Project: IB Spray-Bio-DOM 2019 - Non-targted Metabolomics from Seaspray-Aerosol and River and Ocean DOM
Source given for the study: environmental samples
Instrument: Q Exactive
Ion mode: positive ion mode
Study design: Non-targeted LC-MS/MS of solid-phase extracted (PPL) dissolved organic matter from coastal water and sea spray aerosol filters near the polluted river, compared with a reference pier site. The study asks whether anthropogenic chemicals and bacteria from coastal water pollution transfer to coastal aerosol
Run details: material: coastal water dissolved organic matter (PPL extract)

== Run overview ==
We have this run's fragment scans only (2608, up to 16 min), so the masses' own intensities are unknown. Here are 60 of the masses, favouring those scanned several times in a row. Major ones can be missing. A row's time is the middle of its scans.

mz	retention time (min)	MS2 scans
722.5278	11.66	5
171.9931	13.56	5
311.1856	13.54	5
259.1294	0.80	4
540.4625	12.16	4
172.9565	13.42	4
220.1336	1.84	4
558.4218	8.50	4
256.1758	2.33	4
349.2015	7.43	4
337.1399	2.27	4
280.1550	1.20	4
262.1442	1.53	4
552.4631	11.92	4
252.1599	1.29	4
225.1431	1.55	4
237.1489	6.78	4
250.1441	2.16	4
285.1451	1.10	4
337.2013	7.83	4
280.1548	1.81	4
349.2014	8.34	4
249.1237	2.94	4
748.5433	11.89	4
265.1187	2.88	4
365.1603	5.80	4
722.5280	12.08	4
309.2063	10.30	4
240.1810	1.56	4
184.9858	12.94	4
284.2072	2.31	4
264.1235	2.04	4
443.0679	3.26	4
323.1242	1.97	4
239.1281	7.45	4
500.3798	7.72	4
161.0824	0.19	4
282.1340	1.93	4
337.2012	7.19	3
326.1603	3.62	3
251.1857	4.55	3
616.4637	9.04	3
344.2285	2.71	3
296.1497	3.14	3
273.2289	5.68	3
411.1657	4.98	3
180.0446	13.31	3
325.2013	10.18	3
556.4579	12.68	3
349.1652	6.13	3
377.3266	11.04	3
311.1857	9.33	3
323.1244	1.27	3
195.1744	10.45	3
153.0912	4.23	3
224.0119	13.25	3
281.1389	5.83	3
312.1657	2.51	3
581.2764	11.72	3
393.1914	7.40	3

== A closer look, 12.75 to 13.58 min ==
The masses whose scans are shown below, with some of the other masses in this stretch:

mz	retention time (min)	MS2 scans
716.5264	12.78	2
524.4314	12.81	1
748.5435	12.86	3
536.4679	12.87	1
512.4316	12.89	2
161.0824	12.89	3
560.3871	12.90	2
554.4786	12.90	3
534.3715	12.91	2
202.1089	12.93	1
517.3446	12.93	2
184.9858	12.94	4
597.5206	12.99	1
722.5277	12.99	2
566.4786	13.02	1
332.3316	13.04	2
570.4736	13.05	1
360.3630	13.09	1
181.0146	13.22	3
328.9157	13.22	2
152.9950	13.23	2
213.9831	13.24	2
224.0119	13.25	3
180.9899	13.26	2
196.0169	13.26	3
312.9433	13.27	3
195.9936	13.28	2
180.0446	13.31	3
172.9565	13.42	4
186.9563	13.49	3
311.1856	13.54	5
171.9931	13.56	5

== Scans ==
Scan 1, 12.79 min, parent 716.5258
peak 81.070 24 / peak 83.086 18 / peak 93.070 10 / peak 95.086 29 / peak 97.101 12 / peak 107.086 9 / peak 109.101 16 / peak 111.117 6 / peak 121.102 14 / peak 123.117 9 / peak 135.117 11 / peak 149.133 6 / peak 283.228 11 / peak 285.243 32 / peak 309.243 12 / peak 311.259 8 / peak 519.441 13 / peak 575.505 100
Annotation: Fragments are those of a phosphatidylethanolamine. Mass fits PE 34:2, C39H74NO8P, as [M+H]+.
Peaks: 81.070: C6H9+; 83.086: C6H11+; 93.070: C7H9+; 95.086: C7H11+; 97.101: C7H13+; 107.086: C8H11+; 109.101: C8H13+; 111.117: C8H15+; 121.102: C9H13+; 123.117: C9H15+; 135.117: C10H15+; 149.133: C11H17+; 283.228: C17H31O3+; 285.243: C17H33O3+; 309.243: C19H33O3+; 311.259: C19H35O3+; 519.441: C33H59O4+; 575.505: C37H67O4+

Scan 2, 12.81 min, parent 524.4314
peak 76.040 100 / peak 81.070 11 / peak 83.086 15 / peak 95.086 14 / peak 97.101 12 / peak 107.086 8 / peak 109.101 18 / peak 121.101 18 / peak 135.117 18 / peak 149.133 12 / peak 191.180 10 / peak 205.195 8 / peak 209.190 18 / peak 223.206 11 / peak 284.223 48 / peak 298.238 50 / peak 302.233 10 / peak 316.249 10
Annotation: Composition C31H58NO5+; not identified further. Class: Carboxylic acids and derivatives.
Peaks: 76.040: C2H6NO2+; 81.070: C6H9+; 83.086: C6H11+; 95.086: C7H11+; 97.101: C7H13+; 107.086: C8H11+; 109.101: C8H13+; 121.101: C9H13+; 135.117: C10H15+; 149.133: C11H17+; 191.180: C14H23+; 205.195: C15H25+; 209.190: C14H25O+; 223.206: C15H27O+; 284.223: C16H30NO3+; 298.238: C17H32NO3+; 302.233: C16H32NO4+; 316.249: C17H34NO4+

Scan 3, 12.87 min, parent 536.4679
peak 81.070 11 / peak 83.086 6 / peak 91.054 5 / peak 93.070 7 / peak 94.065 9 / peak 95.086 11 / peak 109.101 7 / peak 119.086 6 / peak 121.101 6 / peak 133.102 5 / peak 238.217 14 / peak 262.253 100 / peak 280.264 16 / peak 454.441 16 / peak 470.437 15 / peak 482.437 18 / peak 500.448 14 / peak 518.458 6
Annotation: Lipid Cer 33:3;O3 (C33H61NO4, [M+H]+); chains and positions are not fixed.
Peaks: 81.070: C6H9+; 83.086: C6H11+; 91.054: C7H7+; 93.070: C7H9+; 94.065: C6H8N+; 95.086: C7H11+; 109.101: C8H13+; 119.086: C9H11+; 121.101: C9H13+; 133.102: C10H13+; 238.217: C15H28NO+; 262.253: C18H32N+; 280.264: C18H34NO+; 454.441: C32H56N+; 470.437: C32H56NO+; 482.437: C33H56NO+ (3 H2O lost); 500.448: C33H58NO2+ (2 H2O lost); 518.458: C33H60NO3+ (H2O lost)

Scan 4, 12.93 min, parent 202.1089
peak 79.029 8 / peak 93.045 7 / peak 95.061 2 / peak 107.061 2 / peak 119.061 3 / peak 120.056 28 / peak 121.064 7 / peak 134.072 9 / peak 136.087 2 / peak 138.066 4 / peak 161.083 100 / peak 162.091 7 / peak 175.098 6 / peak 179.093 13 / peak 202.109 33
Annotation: Composition C10H12N5+; not identified further.
Peaks: 79.029: C4H3N2+; 93.045: C5H5N2+; 120.056: C6H6N3+ (C4H6N2 lost); 134.072: C7H8N3+ (C3H4N2 lost); 161.083: C8H9N4+ (C2H3N lost); 175.098: C9H11N4+ (HCN lost); 202.109: C10H12N5+ precursor

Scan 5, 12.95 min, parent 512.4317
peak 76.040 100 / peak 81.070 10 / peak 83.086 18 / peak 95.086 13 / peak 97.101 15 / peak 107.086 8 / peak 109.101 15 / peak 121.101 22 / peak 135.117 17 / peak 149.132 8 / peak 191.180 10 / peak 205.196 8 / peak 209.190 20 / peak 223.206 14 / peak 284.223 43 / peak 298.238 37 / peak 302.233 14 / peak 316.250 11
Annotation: Likely formula C30H57NO5 ([M+H]+, ion C30H58NO5+). Class: Carboxylic acids and derivatives.
Peaks: 76.040: C2H6NO2+; 81.070: C6H9+; 83.086: C6H11+; 95.086: C7H11+; 97.101: C7H13+; 107.086: C8H11+; 109.101: C8H13+; 121.101: C9H13+; 135.117: C10H15+; 149.132: C11H17+; 191.180: C14H23+; 205.196: C15H25+; 209.190: C14H25O+; 223.206: C15H27O+; 284.223: C16H30NO3+; 298.238: C17H32NO3+; 302.233: C16H32NO4+
Candidates for C30H57NO5 [M+H]+, with the chance of each: 2-(8-tetradecanoyloxytetradecanoylamino)acetic acid, CCCCCCCCCCCCCC(=O)OC(CCCCCC)CCCCCCC(=O)NCC(=O)O (18%); 2-(8-tridecanoyloxypentadecanoylamino)acetic acid, CCCCCCCCCCCCC(=O)OC(CCCCCCC)CCCCCCC(=O)NCC(=O)O (4%); none of these (78%)

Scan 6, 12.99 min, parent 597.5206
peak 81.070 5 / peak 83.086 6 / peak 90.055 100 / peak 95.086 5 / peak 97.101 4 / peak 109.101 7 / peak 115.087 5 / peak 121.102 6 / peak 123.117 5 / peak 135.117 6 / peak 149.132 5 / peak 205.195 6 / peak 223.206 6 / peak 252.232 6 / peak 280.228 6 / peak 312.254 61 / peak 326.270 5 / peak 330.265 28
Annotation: Composition C35H69N2O5+; not identified further. Class: Carboxylic acids and derivatives.
Peaks: 81.070: C6H9+; 83.086: C6H11+; 90.055: C3H8NO2+; 95.086: C7H11+; 97.101: C7H13+; 109.101: C8H13+; 115.087: C5H11N2O+; 121.102: C9H13+; 123.117: C9H15+; 135.117: C10H15+; 149.132: C11H17+; 205.195: C15H25+; 223.206: C15H27O+; 252.232: C16H30NO+; 280.228: C17H30NO2+; 312.254: C18H34NO3+; 326.270: C19H36NO3+; 330.265: C18H36NO4+

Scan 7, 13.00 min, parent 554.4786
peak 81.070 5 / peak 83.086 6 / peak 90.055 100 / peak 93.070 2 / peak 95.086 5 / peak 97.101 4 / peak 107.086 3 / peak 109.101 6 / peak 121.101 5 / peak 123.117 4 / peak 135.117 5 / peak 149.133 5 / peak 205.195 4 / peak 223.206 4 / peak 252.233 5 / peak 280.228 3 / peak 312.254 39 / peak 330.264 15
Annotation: Likely formula C33H63NO5 ([M+H]+, ion C33H64NO5+). Class: Carboxylic acids and derivatives.
Peaks: 81.070: C6H9+; 83.086: C6H11+; 90.055: C3H8NO2+; 95.086: C7H11+; 97.101: C7H13+; 109.101: C8H13+; 121.101: C9H13+; 135.117: C10H15+; 149.133: C11H17+; 205.195: C15H25+; 223.206: C15H27O+; 252.233: C16H30NO+; 312.254: C18H34NO3+; 330.264: C18H36NO4+
Candidates for C33H63NO5 [M+H]+, with the chance of each: COC(=O)CNC(=O)CC(CCCCCCCCCC(C)C)OC(=O)CCCCCCCCCCCC(C)C (in silico) (21%); none of these (79%)

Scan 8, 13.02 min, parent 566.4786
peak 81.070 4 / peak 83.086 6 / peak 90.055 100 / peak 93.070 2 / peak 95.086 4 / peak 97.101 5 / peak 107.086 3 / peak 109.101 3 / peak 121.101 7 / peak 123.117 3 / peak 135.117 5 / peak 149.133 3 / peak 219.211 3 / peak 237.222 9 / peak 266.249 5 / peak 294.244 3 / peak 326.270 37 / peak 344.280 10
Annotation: Composition C34H64NO5+; not identified further. Class: Carboxylic acids and derivatives.
Peaks: 81.070: C6H9+; 83.086: C6H11+; 90.055: C3H8NO2+; 97.101: C7H13+; 121.101: C9H13+; 135.117: C10H15+; 237.222: C16H29O+; 266.249: C17H32NO+; 326.270: C19H36NO3+; 344.280: C19H38NO4+

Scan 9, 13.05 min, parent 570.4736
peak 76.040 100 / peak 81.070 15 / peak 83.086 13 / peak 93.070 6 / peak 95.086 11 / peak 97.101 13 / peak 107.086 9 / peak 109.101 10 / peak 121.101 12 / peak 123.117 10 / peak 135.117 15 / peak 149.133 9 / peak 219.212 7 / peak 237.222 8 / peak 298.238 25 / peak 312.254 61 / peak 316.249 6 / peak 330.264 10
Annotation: Ion formula probably C33H64NO6+. Class: Carboxylic acids and derivatives.
Peaks: 76.040: C2H6NO2+; 81.070: C6H9+; 83.086: C6H11+; 93.070: C7H9+; 95.086: C7H11+; 97.101: C7H13+; 107.086: C8H11+; 109.101: C8H13+; 121.101: C9H13+; 123.117: C9H15+; 135.117: C10H15+; 149.133: C11H17+; 219.212: C16H27+; 237.222: C16H29O+; 298.238: C17H32NO3+; 312.254: C18H34NO3+; 316.249: C17H34NO4+; 330.264: C18H36NO4+

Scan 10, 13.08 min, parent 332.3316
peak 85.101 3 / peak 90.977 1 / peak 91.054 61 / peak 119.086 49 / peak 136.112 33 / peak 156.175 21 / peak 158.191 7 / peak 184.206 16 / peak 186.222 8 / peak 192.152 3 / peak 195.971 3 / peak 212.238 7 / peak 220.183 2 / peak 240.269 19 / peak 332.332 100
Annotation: Composition C23H42N+; not identified further. Class: Benzene and substituted derivatives.
Peaks: 85.101: C6H13+; 91.054: C7H7+; 119.086: C9H11+; 136.112: C9H14N+; 156.175: C10H22N+; 158.191: C10H24N+; 184.206: C12H26N+; 186.222: C12H28N+; 212.238: C14H30N+; 240.269: C16H34N+ (C7H8 lost); 332.332: C23H42N+ precursor

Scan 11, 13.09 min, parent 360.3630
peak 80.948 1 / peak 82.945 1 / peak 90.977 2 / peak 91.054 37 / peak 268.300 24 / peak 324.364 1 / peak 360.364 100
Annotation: Composition C25H46N+; not identified further. Class: Benzene and substituted derivatives.
Peaks: 91.054: C7H7+; 268.300: C18H38N+ (C7H8 lost); 360.364: C25H46N+ precursor

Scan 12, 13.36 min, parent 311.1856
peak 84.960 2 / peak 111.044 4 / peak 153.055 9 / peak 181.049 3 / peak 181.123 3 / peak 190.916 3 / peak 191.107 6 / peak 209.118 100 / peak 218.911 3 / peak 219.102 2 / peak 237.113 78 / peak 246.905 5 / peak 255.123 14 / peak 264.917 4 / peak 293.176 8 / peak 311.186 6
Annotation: Ion formula probably C17H27O5+.
Peaks: 111.044: C6H7O2+; 153.055: C8H9O3+; 191.107: C12H15O2+; 209.118: C12H17O3+; 237.113: C13H17O4+ (C4H10O lost); 255.123: C13H19O5+ (C4H8 lost); 293.176: C17H25O4+ (H2O lost); 311.186: C17H27O5+ precursor

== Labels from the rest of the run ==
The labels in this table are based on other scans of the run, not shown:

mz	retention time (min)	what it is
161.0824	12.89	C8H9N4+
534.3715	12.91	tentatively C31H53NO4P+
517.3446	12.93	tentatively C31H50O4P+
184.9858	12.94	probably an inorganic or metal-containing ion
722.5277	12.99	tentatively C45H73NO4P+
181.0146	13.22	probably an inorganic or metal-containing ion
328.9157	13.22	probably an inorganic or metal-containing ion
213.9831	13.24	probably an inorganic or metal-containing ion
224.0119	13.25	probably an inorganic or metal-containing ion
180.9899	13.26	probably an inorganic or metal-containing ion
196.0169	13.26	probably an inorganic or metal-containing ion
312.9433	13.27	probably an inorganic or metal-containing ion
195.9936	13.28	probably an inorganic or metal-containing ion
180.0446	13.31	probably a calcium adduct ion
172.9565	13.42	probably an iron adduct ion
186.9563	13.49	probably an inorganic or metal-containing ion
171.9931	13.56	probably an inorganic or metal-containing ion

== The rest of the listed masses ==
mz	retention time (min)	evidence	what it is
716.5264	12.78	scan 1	PE 34:2, C39H74NO8P [M+H]+
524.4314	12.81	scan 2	C31H58NO5+
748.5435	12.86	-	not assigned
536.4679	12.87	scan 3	Cer 33:3;O3, C33H61NO4 [M+H]+
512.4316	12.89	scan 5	probably C30H57NO5 [M+H]+
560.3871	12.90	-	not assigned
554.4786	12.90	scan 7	probably C33H63NO5 [M+H]+
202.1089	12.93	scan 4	C10H12N5+
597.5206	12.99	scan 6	C35H69N2O5+
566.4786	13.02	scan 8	C34H64NO5+
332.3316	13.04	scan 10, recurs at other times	C23H42N+ (perhaps background, or a peak's tail)
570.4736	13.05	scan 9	tentatively C33H64NO6+
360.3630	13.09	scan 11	C25H46N+
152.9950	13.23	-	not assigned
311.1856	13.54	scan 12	tentatively C17H27O5+